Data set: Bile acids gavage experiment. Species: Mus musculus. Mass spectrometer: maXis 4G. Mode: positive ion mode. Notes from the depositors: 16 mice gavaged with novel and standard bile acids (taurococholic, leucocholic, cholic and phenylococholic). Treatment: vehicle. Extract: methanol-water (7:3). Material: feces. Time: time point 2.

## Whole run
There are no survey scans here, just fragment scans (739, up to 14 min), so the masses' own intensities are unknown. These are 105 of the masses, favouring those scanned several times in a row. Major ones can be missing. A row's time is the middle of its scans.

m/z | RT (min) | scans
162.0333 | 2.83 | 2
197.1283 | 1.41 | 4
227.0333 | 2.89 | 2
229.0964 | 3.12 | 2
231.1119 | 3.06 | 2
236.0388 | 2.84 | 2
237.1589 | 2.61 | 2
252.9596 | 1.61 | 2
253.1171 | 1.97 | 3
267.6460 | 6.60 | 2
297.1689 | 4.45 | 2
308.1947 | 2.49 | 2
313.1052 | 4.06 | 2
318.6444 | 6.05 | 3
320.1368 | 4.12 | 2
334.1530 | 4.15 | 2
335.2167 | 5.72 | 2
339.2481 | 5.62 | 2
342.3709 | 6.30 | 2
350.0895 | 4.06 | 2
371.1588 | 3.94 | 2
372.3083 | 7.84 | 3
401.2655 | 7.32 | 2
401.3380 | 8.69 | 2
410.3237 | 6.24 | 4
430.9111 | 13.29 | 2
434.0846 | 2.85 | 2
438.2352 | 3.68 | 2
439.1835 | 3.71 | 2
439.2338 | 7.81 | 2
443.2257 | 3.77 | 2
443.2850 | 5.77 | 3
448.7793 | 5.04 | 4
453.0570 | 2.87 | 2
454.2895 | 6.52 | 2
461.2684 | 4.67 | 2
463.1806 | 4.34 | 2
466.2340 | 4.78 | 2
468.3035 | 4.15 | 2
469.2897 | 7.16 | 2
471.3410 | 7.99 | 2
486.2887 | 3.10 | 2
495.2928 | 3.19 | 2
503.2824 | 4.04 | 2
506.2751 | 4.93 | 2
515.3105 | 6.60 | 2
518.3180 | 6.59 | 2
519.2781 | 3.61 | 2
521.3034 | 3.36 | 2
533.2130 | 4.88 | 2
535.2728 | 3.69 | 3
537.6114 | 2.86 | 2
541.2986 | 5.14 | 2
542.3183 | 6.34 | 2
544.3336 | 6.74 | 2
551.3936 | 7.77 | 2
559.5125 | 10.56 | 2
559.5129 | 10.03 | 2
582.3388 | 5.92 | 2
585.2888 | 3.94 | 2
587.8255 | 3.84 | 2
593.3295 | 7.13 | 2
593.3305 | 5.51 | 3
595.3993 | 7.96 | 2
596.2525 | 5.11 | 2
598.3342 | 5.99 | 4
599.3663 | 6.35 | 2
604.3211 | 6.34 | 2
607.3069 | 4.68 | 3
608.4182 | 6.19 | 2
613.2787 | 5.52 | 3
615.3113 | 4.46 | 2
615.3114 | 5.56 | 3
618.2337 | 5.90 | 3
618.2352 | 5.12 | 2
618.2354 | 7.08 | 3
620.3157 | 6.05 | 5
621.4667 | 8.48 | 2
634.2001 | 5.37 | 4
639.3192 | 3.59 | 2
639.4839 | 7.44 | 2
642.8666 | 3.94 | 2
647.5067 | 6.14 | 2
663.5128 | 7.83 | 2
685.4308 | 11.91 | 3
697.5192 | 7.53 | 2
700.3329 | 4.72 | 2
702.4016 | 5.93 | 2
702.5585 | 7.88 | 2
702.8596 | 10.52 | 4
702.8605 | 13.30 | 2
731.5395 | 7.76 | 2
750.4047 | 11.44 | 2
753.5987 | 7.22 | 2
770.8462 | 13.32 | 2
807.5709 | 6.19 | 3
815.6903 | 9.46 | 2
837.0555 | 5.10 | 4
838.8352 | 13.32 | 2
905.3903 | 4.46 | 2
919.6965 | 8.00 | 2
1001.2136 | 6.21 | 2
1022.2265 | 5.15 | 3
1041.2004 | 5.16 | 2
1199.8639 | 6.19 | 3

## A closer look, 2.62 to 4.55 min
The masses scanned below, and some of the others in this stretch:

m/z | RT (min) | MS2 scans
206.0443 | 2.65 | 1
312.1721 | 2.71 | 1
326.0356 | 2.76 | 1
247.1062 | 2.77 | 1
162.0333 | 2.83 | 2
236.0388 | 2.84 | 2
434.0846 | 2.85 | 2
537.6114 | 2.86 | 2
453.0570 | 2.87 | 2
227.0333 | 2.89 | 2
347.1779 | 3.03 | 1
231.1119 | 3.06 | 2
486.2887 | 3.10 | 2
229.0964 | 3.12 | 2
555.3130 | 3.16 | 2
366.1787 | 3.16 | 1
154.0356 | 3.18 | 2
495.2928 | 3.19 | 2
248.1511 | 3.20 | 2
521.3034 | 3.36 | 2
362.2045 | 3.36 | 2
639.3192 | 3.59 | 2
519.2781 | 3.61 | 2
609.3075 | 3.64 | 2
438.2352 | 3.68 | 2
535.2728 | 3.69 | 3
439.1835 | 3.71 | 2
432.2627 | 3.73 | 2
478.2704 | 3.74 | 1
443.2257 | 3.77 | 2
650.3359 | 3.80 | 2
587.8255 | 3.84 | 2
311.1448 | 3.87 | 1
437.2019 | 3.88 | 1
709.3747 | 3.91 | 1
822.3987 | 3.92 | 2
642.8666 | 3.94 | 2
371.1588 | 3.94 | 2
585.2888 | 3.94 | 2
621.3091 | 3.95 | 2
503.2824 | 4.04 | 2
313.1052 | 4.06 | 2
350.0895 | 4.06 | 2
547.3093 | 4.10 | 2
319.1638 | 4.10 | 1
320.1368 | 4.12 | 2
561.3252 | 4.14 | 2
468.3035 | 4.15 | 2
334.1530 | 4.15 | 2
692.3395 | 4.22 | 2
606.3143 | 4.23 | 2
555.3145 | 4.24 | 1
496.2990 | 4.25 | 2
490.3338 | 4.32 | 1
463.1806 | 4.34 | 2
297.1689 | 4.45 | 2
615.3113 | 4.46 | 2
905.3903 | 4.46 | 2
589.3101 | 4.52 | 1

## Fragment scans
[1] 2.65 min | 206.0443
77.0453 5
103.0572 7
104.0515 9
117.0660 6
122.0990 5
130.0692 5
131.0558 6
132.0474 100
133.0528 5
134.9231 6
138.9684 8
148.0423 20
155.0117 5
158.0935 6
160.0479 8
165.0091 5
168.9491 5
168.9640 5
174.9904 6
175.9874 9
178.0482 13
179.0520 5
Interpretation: The ion is C10H8NO4+. Much of the strong signal is not assigned to this ion.

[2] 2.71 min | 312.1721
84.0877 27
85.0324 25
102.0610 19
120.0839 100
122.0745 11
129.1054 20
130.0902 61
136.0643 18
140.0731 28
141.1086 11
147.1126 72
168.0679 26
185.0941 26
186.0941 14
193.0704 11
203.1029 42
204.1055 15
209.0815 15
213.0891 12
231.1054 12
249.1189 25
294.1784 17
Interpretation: Fragments with one fitting formula: 147.1126 C6H15N2O2+.

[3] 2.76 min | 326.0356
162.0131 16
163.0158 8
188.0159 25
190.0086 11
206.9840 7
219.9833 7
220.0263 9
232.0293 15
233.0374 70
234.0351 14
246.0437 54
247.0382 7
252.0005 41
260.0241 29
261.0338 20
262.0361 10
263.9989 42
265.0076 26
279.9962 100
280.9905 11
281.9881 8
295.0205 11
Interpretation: [M+H]+ of C11H11N5O3S2, probably Urothion, CSc1c(C(O)CO)sc2nc3nc(N)[nH]c(=O)c3nc12. (p = 0.75). Likely class: Pteridines and derivatives.
Peaks: m/z 162.0131 C7H4N3S+ | m/z 219.9833 C5H6N3O3S2+ | m/z 232.0293 C9H6N5OS+ (loss of C2H6O2S) | m/z 246.0437 C10H8N5OS+ (loss of CH4O2S) | m/z 252.0005 C8H6N5OS2+ (loss of C3H6O2) | m/z 260.0241 C10H6N5O2S+ | m/z 265.0076 C9H7N5OS2+• | m/z 279.9962 C9H6N5O2S2+ (loss of C2H6O) | m/z 295.0205 C10H9N5O2S2+•
Possible structures for C11H11N5O3S2 [M+H]+ (probability): Urothion, CSc1c(C(O)CO)sc2nc3nc(N)[nH]c(=O)c3nc12 0.75 | other 0.25

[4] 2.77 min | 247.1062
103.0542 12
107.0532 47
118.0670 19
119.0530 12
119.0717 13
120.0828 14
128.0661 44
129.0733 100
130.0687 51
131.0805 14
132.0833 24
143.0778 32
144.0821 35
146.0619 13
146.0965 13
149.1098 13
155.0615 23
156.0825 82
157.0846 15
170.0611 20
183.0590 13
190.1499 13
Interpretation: Ion C13H15N2O3+, likely [M+H]+ of C13H14N2O3; structure open. Much of the strong signal is not assigned to this ion.

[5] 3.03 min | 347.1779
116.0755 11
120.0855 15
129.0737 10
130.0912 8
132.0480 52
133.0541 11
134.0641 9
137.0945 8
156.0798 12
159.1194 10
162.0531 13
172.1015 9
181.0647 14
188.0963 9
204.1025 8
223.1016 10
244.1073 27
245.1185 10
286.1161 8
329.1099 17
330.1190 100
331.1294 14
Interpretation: Not annotated.

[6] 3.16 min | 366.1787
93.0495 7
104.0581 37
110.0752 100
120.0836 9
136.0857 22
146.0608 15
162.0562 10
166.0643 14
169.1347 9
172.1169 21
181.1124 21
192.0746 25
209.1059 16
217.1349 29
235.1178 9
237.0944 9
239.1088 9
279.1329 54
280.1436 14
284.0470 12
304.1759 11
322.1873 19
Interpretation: Fragments with one fitting formula: 169.1347 C9H17N2O+.

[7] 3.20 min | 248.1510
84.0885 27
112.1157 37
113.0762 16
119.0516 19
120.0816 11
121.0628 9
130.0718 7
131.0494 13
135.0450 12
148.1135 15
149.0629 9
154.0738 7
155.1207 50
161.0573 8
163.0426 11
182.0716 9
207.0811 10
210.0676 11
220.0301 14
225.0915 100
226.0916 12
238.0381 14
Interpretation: No annotation.

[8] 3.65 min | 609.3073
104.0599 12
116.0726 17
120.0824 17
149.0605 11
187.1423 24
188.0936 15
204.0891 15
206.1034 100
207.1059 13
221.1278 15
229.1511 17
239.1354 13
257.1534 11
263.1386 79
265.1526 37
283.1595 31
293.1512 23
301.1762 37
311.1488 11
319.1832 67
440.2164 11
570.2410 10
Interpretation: Ion C29H45N4O10+, likely [M+H]+ of C29H44N4O10; structure open. A better scan would help confirm this. (p = 0.81).
Peaks: m/z 149.0605 C9H9O2+ | m/z 188.0936 C11H12N2O+• | m/z 204.0891 C11H12N2O2+• | m/z 206.1034 C8H16NO5+ | m/z 221.1278 C12H17N2O2+ | m/z 239.1354 C7H19N4O5+ | m/z 257.1534 C17H21O2+ | m/z 263.1386 C14H19N2O3+ | m/z 283.1595 C9H23N4O6+ | m/z 293.1512 C15H21N2O4+ | m/z 301.1762 C14H25N2O5+ | m/z 319.1832 C21H23N2O+ | m/z 440.2164 C21H32N2O8+•

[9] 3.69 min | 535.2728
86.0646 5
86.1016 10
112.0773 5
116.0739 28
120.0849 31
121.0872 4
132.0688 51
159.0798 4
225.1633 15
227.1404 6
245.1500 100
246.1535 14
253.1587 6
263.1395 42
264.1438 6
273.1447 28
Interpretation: The ion is C26H39N4O8+. (p = 0.94). Likely class: Polypeptides.
Peaks: m/z 132.0688 C8H8N2+• | m/z 159.0798 C11H11O+ | m/z 225.1633 C17H21+ | m/z 227.1404 C11H19N2O3+ | m/z 245.1500 C11H21N2O4+ | m/z 253.1587 C18H21O+ | m/z 263.1395 C14H19N2O3+ | m/z 273.1447 C12H21N2O5+

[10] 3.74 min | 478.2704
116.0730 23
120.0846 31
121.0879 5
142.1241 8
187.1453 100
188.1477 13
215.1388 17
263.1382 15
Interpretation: Fragments with one fitting formula: 142.1241 C8H16NO+. Ranked ion formulas (unconfirmed): C25H40N3O4S+ 0.08.

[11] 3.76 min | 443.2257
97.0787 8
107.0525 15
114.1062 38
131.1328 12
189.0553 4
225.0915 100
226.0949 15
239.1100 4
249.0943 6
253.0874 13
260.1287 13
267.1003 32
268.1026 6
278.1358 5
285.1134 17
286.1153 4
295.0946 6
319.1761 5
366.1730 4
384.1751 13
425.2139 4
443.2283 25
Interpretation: Ion C23H31N4O5+, likely [M+H]+ of C23H30N4O5; structure open. (p = 0.91).
Peaks: m/z 189.0553 C11H9O3+ | m/z 225.0915 C15H13O2+ | m/z 253.0874 C16H13O3+ | m/z 260.1287 C15H18NO3+ | m/z 285.1134 C17H17O4+ | m/z 319.1761 C16H23N4O3+ | m/z 366.1730 C22H24NO4+ (loss of CH7N3O) | m/z 443.2283 C23H31N4O5+ precursor

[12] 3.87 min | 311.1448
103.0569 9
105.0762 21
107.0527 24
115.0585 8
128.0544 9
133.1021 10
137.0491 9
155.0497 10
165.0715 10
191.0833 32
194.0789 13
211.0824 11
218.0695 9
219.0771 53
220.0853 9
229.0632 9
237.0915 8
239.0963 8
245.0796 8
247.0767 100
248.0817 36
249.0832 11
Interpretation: Fragments with one fitting formula: 133.1021 C10H13+.

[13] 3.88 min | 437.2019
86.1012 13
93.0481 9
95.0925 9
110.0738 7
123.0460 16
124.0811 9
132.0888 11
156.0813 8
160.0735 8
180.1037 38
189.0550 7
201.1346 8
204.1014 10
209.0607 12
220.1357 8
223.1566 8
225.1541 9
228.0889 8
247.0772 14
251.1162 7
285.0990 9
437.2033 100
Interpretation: The ion is C23H30N2NaO5+. Another ion of the same compound would help confirm this.

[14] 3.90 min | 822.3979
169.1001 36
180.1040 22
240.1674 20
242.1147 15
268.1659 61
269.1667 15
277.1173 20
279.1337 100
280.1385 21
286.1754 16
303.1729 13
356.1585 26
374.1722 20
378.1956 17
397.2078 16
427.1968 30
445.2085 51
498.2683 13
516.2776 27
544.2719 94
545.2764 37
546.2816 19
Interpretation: Ion C41H56N7O11+, likely [M+H]+ of C41H55N7O11; structure open. (p = 0.85). Likely class: Carboxylic acids and derivatives.
Peaks: m/z 240.1674 C7H22N5O4+ | m/z 268.1659 C13H22N3O3+

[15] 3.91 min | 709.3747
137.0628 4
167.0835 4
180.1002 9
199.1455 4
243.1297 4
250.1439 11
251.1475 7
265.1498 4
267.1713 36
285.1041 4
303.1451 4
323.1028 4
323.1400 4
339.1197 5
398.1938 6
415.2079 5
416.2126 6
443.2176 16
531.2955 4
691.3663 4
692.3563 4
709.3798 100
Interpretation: Precursor loses NH3 to 692.3563, H2O to 691.3663.

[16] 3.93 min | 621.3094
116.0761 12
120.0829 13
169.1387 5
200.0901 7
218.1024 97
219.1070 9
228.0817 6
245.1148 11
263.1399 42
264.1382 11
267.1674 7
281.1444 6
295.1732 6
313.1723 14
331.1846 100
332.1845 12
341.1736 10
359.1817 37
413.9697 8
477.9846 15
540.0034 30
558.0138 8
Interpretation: Ion C30H45N4O10+, likely [M+H]+ of C30H44N4O10; structure open. (p = 0.91).
Peaks: m/z 218.1024 C9H16NO5+ | m/z 245.1148 C10H17N2O5+ | m/z 263.1399 C14H19N2O3+ | m/z 264.1382 C18H18NO+ | m/z 267.1674 C9H23N4O5+ | m/z 281.1444 C9H21N4O6+ | m/z 359.1817 C16H27N2O7+

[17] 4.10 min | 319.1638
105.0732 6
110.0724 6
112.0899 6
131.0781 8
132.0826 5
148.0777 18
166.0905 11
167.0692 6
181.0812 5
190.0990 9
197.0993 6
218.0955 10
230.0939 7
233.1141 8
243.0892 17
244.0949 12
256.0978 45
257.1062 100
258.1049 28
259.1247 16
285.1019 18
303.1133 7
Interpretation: Ion C17H23N2O4+, likely [M+H]+ of C17H22N2O4; structure open. A better scan would help confirm this. (p = 0.73).
Peaks: m/z 218.0955 C16H12N+ | m/z 243.0892 C14H13NO3+• | m/z 256.0978 C15H14NO3+ | m/z 257.1062 C15H15NO3+•

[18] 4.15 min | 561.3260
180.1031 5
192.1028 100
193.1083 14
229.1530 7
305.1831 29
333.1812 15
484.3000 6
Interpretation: Ion C29H45N4O7+, likely [M+H]+ of C29H44N4O7; structure open. (p = 0.91).
Peaks: m/z 180.1031 C10H14NO2+ | m/z 192.1028 C11H14NO2+ | m/z 305.1831 C12H25N4O5+ | m/z 333.1812 C18H25N2O4+ | m/z 484.3000 C24H42N3O7+ (loss of C5H3N)

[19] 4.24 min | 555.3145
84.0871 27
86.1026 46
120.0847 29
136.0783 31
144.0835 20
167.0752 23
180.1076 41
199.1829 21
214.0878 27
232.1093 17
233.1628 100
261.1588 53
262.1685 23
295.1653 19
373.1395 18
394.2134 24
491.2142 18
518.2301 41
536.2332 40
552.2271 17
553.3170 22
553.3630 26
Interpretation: Best ion formula, uncertain: C30H43N4O6+.

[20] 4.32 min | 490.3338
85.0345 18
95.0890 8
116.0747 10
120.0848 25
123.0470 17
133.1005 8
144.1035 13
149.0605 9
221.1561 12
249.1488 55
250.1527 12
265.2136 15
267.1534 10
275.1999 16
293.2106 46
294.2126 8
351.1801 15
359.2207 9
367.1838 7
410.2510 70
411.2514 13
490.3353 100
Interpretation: Best ion formula, uncertain: C25H48NO8+.

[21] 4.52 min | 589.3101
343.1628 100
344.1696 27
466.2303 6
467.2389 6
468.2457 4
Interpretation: Ranked ion formulas (unconfirmed): C29H50O10P+ 0.27.

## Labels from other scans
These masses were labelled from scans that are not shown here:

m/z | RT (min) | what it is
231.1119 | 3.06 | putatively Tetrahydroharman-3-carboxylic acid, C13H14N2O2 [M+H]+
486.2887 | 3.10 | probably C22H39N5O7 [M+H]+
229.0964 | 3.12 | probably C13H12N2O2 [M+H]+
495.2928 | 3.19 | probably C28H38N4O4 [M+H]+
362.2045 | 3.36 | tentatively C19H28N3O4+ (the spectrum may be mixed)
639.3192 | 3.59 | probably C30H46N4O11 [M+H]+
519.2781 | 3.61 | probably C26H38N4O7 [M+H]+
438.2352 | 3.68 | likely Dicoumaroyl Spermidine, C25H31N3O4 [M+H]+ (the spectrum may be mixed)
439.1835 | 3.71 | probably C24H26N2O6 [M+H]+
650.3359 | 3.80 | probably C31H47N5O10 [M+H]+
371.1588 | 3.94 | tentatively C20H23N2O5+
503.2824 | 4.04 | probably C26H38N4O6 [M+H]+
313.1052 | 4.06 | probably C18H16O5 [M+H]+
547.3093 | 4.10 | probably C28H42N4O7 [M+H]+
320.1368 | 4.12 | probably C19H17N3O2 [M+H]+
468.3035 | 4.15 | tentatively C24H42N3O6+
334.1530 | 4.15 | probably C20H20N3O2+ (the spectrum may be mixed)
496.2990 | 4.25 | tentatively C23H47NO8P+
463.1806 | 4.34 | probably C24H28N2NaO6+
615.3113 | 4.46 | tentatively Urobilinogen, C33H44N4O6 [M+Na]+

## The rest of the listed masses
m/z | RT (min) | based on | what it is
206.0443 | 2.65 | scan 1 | probably C10H8NO4+ (the spectrum may be mixed)
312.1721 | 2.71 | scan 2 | unknown
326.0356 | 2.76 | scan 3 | likely Urothion, C11H11N5O3S2 [M+H]+
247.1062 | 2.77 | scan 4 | probably C13H14N2O3 [M+H]+ (the spectrum may be mixed)
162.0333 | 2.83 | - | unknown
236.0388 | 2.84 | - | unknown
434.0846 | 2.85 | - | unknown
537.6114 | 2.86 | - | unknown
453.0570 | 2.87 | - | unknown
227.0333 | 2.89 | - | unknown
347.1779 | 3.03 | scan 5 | unknown
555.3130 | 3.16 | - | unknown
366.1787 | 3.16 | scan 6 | unknown
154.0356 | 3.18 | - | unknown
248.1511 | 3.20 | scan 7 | unknown
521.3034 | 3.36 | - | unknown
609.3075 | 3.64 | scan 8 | probably C29H44N4O10 [M+H]+
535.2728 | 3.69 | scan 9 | C26H39N4O8+
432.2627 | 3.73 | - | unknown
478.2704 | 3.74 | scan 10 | unknown
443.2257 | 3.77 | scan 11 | probably C23H30N4O5 [M+H]+
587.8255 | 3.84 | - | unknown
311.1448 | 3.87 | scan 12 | unknown
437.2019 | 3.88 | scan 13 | probably C23H30N2NaO5+
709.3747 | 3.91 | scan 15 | unknown
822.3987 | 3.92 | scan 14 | probably C41H55N7O11 [M+H]+
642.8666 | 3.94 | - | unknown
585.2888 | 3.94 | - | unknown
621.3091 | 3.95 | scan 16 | probably C30H44N4O10 [M+H]+
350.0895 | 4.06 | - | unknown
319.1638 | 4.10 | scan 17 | probably C17H22N2O4 [M+H]+
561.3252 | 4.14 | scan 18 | probably C29H44N4O7 [M+H]+
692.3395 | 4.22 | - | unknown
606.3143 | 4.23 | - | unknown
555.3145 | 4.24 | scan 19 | tentatively C30H43N4O6+
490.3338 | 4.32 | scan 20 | tentatively C25H48NO8+
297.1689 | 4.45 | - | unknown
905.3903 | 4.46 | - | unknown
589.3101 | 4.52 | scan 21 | unknown